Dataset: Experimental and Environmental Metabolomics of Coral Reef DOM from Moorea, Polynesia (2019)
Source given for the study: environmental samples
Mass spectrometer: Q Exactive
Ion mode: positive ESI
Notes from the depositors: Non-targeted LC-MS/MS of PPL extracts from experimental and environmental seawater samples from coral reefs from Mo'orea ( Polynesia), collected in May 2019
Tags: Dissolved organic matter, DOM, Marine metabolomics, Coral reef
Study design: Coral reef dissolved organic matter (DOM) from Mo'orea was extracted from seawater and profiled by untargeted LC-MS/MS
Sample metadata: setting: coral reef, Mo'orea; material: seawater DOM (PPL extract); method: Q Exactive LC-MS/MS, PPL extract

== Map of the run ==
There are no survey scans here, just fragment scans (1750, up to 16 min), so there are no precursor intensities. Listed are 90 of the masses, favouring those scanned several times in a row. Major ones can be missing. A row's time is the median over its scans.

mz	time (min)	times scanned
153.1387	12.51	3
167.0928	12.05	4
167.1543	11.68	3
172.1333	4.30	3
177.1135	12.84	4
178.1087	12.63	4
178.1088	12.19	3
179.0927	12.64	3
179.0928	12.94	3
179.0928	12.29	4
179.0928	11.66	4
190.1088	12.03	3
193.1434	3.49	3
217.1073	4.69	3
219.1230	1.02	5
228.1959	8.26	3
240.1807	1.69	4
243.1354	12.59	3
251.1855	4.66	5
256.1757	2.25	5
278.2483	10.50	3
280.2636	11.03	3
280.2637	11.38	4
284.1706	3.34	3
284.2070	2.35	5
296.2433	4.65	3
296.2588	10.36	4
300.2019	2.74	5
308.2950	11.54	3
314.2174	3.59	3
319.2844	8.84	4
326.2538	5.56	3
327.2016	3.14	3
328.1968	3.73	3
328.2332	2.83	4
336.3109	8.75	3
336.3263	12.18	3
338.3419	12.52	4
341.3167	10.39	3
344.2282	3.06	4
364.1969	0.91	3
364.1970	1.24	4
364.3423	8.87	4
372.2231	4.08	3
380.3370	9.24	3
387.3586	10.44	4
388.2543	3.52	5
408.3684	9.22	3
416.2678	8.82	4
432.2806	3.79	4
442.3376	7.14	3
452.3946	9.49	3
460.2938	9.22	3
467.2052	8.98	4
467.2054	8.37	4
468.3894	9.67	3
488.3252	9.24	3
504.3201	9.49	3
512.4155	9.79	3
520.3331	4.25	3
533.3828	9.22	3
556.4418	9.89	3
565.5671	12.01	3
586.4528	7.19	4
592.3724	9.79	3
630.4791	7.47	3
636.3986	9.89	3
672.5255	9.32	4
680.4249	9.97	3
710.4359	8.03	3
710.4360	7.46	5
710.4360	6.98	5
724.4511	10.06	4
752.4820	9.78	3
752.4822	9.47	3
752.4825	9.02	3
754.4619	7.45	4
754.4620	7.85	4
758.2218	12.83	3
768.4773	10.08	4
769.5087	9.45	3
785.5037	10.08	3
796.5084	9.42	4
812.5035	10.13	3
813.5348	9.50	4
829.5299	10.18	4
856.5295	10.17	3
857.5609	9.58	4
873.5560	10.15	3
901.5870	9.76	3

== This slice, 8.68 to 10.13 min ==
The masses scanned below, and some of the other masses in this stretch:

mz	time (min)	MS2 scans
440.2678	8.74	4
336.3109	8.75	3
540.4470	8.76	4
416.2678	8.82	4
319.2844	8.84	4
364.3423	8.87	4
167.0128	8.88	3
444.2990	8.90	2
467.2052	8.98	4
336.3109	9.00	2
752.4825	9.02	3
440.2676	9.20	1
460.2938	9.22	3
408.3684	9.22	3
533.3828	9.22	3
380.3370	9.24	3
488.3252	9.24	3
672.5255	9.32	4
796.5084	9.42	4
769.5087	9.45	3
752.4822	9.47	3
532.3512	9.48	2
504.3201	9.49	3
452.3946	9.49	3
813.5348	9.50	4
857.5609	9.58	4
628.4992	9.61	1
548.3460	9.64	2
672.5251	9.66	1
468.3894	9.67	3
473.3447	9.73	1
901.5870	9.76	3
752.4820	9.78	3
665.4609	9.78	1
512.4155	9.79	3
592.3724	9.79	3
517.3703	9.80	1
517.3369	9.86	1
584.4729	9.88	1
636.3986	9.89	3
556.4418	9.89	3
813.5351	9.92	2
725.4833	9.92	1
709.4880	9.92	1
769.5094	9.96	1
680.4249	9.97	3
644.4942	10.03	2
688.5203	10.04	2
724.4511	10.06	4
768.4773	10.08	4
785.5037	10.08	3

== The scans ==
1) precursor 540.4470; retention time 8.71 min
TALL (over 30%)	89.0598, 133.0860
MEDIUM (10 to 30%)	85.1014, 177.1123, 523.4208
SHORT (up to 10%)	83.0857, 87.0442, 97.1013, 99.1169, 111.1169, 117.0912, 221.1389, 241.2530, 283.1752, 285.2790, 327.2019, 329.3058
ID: [M+NH4]+ of C28H58O8; a weak lead is CCCCCCCCCCCCCCOCCOCCOCCOCCOCCOCCOCCO or something close to it. Estimated probability 0.52. Likely class: Organooxygen compounds.
Peak formulas, by exact mass:
83.0857 = C6H11+
85.1014 = C6H13+
87.0442 = C4H7O2+
97.1013 = C7H13+
117.0912 = C6H13O2+
285.2790 = C18H37O2+
327.2019 = C14H31O8+
523.4208 = C28H59O8+
Candidates for C28H58O8 [M+NH4]+, with the chance of each:
0.33 CCCCCCCCCCCCCCOCCOCCOCCOCCOCCOCCOCCO
0.67 something else

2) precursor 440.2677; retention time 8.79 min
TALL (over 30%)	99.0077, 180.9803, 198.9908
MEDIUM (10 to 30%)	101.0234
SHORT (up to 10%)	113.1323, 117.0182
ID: Formula C20H38O7S, ion [M+NH4]+. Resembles Docusate (CCCCC(CC)COC(=O)CC(C(=O)OCC(CC)CCCC)S(=O)(=O)O) but not peak for peak; possibly an isomer. Belongs to Fatty Acyls.
Peak formulas, by exact mass:
99.0077 = C4H3O3+
101.0234 = C4H5O3+
117.0182 = C4H5O4+
180.9803 = C4H5O6S+
198.9908 = C4H7O7S+

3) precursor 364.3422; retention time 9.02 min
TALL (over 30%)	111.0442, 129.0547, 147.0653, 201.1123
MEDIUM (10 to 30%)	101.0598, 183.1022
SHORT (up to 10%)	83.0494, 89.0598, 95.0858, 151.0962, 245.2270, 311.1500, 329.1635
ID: Ion formula probably C20H46NO4+.

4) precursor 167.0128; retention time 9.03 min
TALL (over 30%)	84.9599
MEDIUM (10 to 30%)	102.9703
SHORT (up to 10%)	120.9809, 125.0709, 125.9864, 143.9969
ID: Likely inorganic or metal-containing ion. Estimated probability 0.80.

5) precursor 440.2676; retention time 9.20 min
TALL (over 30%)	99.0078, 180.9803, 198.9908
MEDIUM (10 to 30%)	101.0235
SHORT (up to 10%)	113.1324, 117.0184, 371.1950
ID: Level 3: C20H38O7S | [M+NH4]+ | Docusate or isomer | C(CC(=O)OCC(CC)CCCC)(C(=O)OCC(CC)CCCC)S(=O)(=O)O. Compound class: Lipids and lipid-like molecules / Fatty Acyls.
Peak formulas, by exact mass:
99.0078 = C4H3O3+
101.0235 = C4H5O3+
117.0184 = C4H5O4+
180.9803 = C4H5O6S+
198.9908 = C4H7O7S+

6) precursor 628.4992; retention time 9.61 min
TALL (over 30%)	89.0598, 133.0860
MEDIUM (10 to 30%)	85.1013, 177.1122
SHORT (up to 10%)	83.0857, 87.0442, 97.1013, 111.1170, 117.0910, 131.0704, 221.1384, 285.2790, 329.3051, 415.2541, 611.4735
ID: Ion formula C32H70NO10+; adduct and structure open. Estimated probability 0.99. Likely class: Organooxygen compounds.
Peak formulas, by exact mass:
83.0857 = C6H11+
85.1013 = C6H13+
87.0442 = C4H7O2+
89.0598 = C4H9O2+
97.1013 = C7H13+
117.0910 = C6H13O2+
133.0860 = C6H13O3+
177.1122 = C8H17O4+
285.2790 = C18H37O2+
611.4735 = C32H67O10+

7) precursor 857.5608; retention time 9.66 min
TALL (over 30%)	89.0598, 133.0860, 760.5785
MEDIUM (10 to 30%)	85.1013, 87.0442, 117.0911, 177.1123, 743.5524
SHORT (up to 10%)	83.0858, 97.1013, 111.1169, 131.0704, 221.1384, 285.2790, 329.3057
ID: Fragments with one fitting formula: 133.0860 C6H13O3+, 117.0911 C6H13O2+, 97.1013 C7H13+, 89.0598 C4H9O2+, 87.0442 C4H7O2+, 85.1013 C6H13+. Often a marker: 133.0860 (polyethylene glycol unit), 89.0598 (polyethylene glycol unit); isomers are possible.

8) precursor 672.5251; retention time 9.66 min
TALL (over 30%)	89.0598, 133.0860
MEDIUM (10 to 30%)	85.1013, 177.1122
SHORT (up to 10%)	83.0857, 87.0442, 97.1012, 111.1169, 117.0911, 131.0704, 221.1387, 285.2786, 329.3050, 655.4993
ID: C34H74NO11+; most likely C34H70O11 as [M+NH4]+. No structure assigned. Estimated probability 0.89. Likely class: Organooxygen compounds.
Peak formulas, by exact mass:
85.1013 = C6H13+
87.0442 = C4H7O2+
89.0598 = C4H9O2+
97.1012 = C7H13+
117.0911 = C6H13O2+
133.0860 = C6H13O3+
177.1122 = C8H17O4+
285.2786 = C18H37O2+
Candidates for C34H70O11 [M+NH4]+, with the chance of each:
0.28 CCCCCCCCCCCCCCOCCOCCOCCOCCOCCOCCOCCOCCOCCOCCO
0.05 CCCCCCCCCCCCC(C)OCCOCCOCCOCCOCCOCCOCCOCCOCCOCCO (in silico)
0.67 something else

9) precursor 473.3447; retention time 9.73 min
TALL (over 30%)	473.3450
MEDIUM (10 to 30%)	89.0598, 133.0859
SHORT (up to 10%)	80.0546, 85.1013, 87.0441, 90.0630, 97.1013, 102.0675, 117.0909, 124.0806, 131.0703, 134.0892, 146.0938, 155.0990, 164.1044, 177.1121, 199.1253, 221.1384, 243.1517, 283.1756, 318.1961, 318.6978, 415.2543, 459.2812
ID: [M+Na]+ of C24H50O7; a weak lead is Hexaethylene glycol monododecyl ether, CCCCCCCCCCCCOCCOCCOCCOCCOCCOCCO or something close to it. Estimated probability 0.50. Likely class: Organooxygen compounds.
Peak formulas, by exact mass:
85.1013 = C6H13+
87.0441 = C4H7O2+
473.3450 = C24H50NaO7+ precursor

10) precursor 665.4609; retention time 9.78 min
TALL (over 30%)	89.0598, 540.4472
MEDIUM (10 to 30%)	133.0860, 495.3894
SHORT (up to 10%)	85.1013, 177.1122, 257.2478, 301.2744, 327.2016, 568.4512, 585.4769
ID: Fragments with one fitting formula: 133.0860 C6H13O3+, 89.0598 C4H9O2+, 85.1013 C6H13+. Often a marker: 133.0860 (polyethylene glycol unit), 89.0598 (polyethylene glycol unit); isomers are possible.

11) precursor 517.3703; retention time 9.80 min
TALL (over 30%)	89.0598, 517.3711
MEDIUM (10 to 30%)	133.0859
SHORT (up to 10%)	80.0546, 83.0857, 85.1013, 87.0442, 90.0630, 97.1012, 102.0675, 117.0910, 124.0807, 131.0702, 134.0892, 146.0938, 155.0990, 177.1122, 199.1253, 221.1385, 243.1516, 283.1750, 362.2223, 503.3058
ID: Fragments with one fitting formula: 133.0859 C6H13O3+, 89.0598 C4H9O2+, 87.0442 C4H7O2+, 85.1013 C6H13+. Often a marker: 133.0859 (polyethylene glycol unit), 89.0598 (polyethylene glycol unit); isomers are possible.

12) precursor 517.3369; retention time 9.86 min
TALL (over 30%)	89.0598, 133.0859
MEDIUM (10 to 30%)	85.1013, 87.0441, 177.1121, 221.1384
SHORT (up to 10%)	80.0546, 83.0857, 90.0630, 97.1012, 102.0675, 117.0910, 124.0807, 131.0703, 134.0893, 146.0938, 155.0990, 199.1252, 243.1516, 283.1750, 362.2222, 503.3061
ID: Ion formula probably C27H49O9+. Estimated probability 0.60.
Peak formulas, by exact mass:
85.1013 = C6H13+
87.0441 = C4H7O2+
89.0598 = C4H9O2+
117.0910 = C6H13O2+
133.0859 = C6H13O3+
177.1121 = C8H17O4+
221.1384 = C10H21O5+

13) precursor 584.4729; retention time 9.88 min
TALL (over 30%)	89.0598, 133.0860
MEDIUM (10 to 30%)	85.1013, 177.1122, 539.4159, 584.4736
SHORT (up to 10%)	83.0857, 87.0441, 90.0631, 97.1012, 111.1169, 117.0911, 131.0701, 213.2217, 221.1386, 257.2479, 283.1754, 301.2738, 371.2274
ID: [M+NH4]+ of C30H62O9; a weak lead is CCCCCCCCCCCCCCOCCOCCOCCOCCOCCOCCOCCOCCO or something close to it. Estimated probability 0.53. Likely class: Organooxygen compounds.
Peak formulas, by exact mass:
85.1013 = C6H13+
87.0441 = C4H7O2+
89.0598 = C4H9O2+
97.1012 = C7H13+
117.0911 = C6H13O2+
133.0860 = C6H13O3+
177.1122 = C8H17O4+
221.1386 = C10H21O5+
257.2479 = C16H33O2+
301.2738 = C18H37O3+
371.2274 = C16H35O9+
539.4159 = C28H59O9+
584.4736 = C30H66NO9+ precursor
Candidates for C30H62O9 [M+NH4]+, with the chance of each:
0.38 CCCCCCCCCCCCCCOCCOCCOCCOCCOCCOCCOCCOCCO
0.62 something else

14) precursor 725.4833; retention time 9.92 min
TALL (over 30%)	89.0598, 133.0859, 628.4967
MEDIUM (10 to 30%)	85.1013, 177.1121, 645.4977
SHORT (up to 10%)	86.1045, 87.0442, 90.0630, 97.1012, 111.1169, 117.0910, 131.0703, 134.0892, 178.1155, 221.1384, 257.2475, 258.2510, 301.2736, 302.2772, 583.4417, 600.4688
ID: Ion formula probably C32H73N2O13S+. This ion alone may not settle the call. Estimated probability 0.86.
Peak formulas, by exact mass:
85.1013 = C6H13+
87.0442 = C4H7O2+
89.0598 = C4H9O2+
117.0910 = C6H13O2+
133.0859 = C6H13O3+
177.1121 = C8H17O4+
257.2475 = C16H33O2+
583.4417 = C30H63O10+

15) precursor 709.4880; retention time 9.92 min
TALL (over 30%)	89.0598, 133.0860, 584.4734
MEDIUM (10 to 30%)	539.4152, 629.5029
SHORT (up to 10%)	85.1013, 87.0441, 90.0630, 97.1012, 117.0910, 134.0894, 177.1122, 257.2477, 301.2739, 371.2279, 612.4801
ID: Fragments with one fitting formula: 133.0860 C6H13O3+, 89.0598 C4H9O2+, 85.1013 C6H13+. Often a marker: 133.0860 (polyethylene glycol unit), 89.0598 (polyethylene glycol unit); isomers are possible.

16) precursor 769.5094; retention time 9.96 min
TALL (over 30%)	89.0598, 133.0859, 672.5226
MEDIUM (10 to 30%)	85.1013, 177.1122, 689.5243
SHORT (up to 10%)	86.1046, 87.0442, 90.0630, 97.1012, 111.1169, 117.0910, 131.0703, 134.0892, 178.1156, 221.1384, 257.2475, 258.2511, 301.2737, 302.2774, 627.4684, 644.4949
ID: Fragments with one fitting formula: 133.0859 C6H13O3+, 117.0910 C6H13O2+, 89.0598 C4H9O2+, 87.0442 C4H7O2+, 85.1013 C6H13+. Often a marker: 133.0859 (polyethylene glycol unit), 89.0598 (polyethylene glycol unit); isomers are possible.

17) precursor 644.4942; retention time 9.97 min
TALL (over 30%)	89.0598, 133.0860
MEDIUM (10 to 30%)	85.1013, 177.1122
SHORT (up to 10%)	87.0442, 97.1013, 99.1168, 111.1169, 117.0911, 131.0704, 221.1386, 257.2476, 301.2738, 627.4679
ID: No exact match. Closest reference: Polidocanol, CCCCCCCCCCCCOCCOCCOCCOCCOCCOCCOCCOCCOCCO ([M+NH4]+ 600.4681), shifted by +44.0262 (+C2H4O). (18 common, 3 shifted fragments) Ion C32H70NO11+, neutral C32H66O11. The formula is firmer than the structure.
Peak formulas, by exact mass:
85.1013 = C6H13+
87.0442 = C4H7O2+
89.0598 = C4H9O2+
97.1013 = C7H13+
99.1168 = C7H15+
111.1169 = C8H15+
117.0911 = C6H13O2+
131.0704 = C6H11O3+
133.0860 = C6H13O3+
177.1122 = C8H17O4+
221.1386 = C10H21O5+
257.2476 = C16H33O2+
301.2738 = C18H37O3+
627.4679 = C32H67O11+

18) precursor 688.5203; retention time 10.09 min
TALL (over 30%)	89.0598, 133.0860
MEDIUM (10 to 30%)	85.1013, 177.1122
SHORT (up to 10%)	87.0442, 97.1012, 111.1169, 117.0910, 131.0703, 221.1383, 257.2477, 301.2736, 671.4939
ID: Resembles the [M+NH4]+ spectrum of Polidocanol (CCCCCCCCCCCCOCCOCCOCCOCCOCCOCCOCCOCCOCCO, m/z 600.4681); the precursor differs by +C4H8O2. (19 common, 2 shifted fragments) Likely C34H70O12, observed as [M+NH4]+. The formula is firmer than the structure.
Peak formulas, by exact mass:
85.1013 = C6H13+
87.0442 = C4H7O2+
89.0598 = C4H9O2+
97.1012 = C7H13+
111.1169 = C8H15+
117.0910 = C6H13O2+
131.0703 = C6H11O3+
133.0860 = C6H13O3+
177.1122 = C8H17O4+
221.1383 = C10H21O5+
257.2477 = C16H33O2+
301.2736 = C18H37O3+
671.4939 = C34H71O12+

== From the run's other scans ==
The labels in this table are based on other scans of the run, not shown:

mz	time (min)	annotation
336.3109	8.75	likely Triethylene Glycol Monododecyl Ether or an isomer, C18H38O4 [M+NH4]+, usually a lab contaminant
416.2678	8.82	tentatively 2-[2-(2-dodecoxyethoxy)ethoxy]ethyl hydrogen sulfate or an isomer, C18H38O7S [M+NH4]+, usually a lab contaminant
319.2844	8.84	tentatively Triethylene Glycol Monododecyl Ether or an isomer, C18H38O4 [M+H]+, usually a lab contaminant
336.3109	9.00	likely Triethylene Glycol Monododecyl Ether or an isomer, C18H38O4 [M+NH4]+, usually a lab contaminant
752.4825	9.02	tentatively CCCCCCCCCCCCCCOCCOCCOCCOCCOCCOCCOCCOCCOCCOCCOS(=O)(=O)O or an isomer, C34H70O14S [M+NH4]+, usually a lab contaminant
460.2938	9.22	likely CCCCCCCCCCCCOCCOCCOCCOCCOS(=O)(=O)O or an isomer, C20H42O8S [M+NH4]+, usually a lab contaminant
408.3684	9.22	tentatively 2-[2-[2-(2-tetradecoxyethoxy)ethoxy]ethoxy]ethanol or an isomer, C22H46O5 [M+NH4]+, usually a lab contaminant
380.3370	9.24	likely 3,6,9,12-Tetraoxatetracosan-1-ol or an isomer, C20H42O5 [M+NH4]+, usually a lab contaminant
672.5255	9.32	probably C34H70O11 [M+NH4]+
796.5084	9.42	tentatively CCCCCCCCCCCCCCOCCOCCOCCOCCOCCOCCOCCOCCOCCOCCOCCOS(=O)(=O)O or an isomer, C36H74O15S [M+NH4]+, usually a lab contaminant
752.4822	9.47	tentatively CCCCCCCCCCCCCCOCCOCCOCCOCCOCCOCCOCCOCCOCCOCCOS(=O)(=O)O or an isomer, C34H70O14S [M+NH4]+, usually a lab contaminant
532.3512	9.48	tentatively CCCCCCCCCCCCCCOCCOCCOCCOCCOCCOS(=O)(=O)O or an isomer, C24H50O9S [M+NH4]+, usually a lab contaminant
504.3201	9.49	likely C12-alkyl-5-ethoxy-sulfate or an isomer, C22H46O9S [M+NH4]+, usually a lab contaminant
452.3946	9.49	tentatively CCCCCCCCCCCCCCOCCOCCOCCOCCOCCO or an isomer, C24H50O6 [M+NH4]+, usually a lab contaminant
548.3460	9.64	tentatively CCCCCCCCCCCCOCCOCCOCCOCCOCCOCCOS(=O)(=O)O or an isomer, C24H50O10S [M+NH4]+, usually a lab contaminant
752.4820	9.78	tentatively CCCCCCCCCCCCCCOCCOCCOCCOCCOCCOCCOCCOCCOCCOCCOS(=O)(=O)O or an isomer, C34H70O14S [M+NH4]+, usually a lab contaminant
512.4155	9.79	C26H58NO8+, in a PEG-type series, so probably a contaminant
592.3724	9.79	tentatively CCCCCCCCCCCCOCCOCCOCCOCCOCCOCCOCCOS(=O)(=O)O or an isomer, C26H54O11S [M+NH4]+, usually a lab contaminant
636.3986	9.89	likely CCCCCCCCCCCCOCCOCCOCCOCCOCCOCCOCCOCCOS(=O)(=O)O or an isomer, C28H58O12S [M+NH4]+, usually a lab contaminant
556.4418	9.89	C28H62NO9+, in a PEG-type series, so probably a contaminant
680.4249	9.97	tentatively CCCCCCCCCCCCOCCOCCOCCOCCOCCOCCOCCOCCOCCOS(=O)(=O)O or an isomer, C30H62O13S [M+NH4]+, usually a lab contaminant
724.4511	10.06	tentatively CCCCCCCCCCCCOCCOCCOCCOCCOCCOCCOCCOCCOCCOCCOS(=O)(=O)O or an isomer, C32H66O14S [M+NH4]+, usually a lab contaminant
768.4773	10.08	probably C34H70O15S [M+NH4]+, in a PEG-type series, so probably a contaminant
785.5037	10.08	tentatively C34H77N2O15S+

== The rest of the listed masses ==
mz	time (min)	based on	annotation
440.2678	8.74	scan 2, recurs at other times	tentatively Docusate or an isomer, C20H38O7S [M+NH4]+, usually a lab contaminant (perhaps background, or a peak's tail)
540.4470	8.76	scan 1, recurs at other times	tentatively CCCCCCCCCCCCCCOCCOCCOCCOCCOCCOCCOCCO or an isomer, C28H58O8 [M+NH4]+, usually a lab contaminant (perhaps background, or a peak's tail)
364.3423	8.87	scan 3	tentatively C20H46NO4+
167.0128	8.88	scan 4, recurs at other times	probably an inorganic or metal-containing ion (perhaps background, or a peak's tail)
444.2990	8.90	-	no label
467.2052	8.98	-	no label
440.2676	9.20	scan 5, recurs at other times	tentatively Docusate or an isomer, C20H38O7S [M+NH4]+, usually a lab contaminant (perhaps background, or a peak's tail)
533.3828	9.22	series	likely an ethoxylated polymer, in a series 44.026 Da apart in neutral mass
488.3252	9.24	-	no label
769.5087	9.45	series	likely an ethoxylated polymer, in a series 44.026 Da apart in neutral mass
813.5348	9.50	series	likely an ethoxylated polymer, in a series 44.026 Da apart in neutral mass
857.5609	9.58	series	likely an ethoxylated polymer, in a series 44.026 Da apart in neutral mass
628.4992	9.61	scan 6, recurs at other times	C32H70NO10+ (perhaps background, or a peak's tail)
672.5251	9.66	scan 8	probably C34H70O11 [M+NH4]+
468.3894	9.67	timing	probably [M+NH4]+ of the molecule that gives 473.3447 (tentatively Hexaethylene glycol monododecyl ether or an isomer), usually a lab contaminant
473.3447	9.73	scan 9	tentatively Hexaethylene glycol monododecyl ether or an isomer, C24H50O7 [M+Na]+, usually a lab contaminant
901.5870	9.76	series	likely an ethoxylated polymer, in a series 44.026 Da apart in neutral mass
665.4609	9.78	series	likely an ethoxylated polymer, in a series 44.026 Da apart in neutral mass
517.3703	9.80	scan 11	no label
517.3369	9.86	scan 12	tentatively C27H49O9+
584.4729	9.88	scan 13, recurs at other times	tentatively CCCCCCCCCCCCCCOCCOCCOCCOCCOCCOCCOCCOCCO or an isomer, C30H62O9 [M+NH4]+, usually a lab contaminant (perhaps background, or a peak's tail)
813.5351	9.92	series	likely an ethoxylated polymer, in a series 44.026 Da apart in neutral mass
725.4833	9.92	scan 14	tentatively C32H73N2O13S+
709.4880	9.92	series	likely an ethoxylated polymer, in a series 44.026 Da apart in neutral mass
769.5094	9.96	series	likely an ethoxylated polymer, in a series 44.026 Da apart in neutral mass
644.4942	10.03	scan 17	probably C32H66O11 [M+NH4]+, in a PEG-type series, so probably a contaminant
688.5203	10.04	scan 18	probably C34H70O12 [M+NH4]+, in a PEG-type series, so probably a contaminant

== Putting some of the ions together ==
- At 9.73 min, 2 masses probably come from one molecule, tentatively Hexaethylene glycol monododecyl ether or an isomer (C24H50O7), usually a lab contaminant: 473.3447 [M+Na]+ and 468.3894 [M+NH4]+.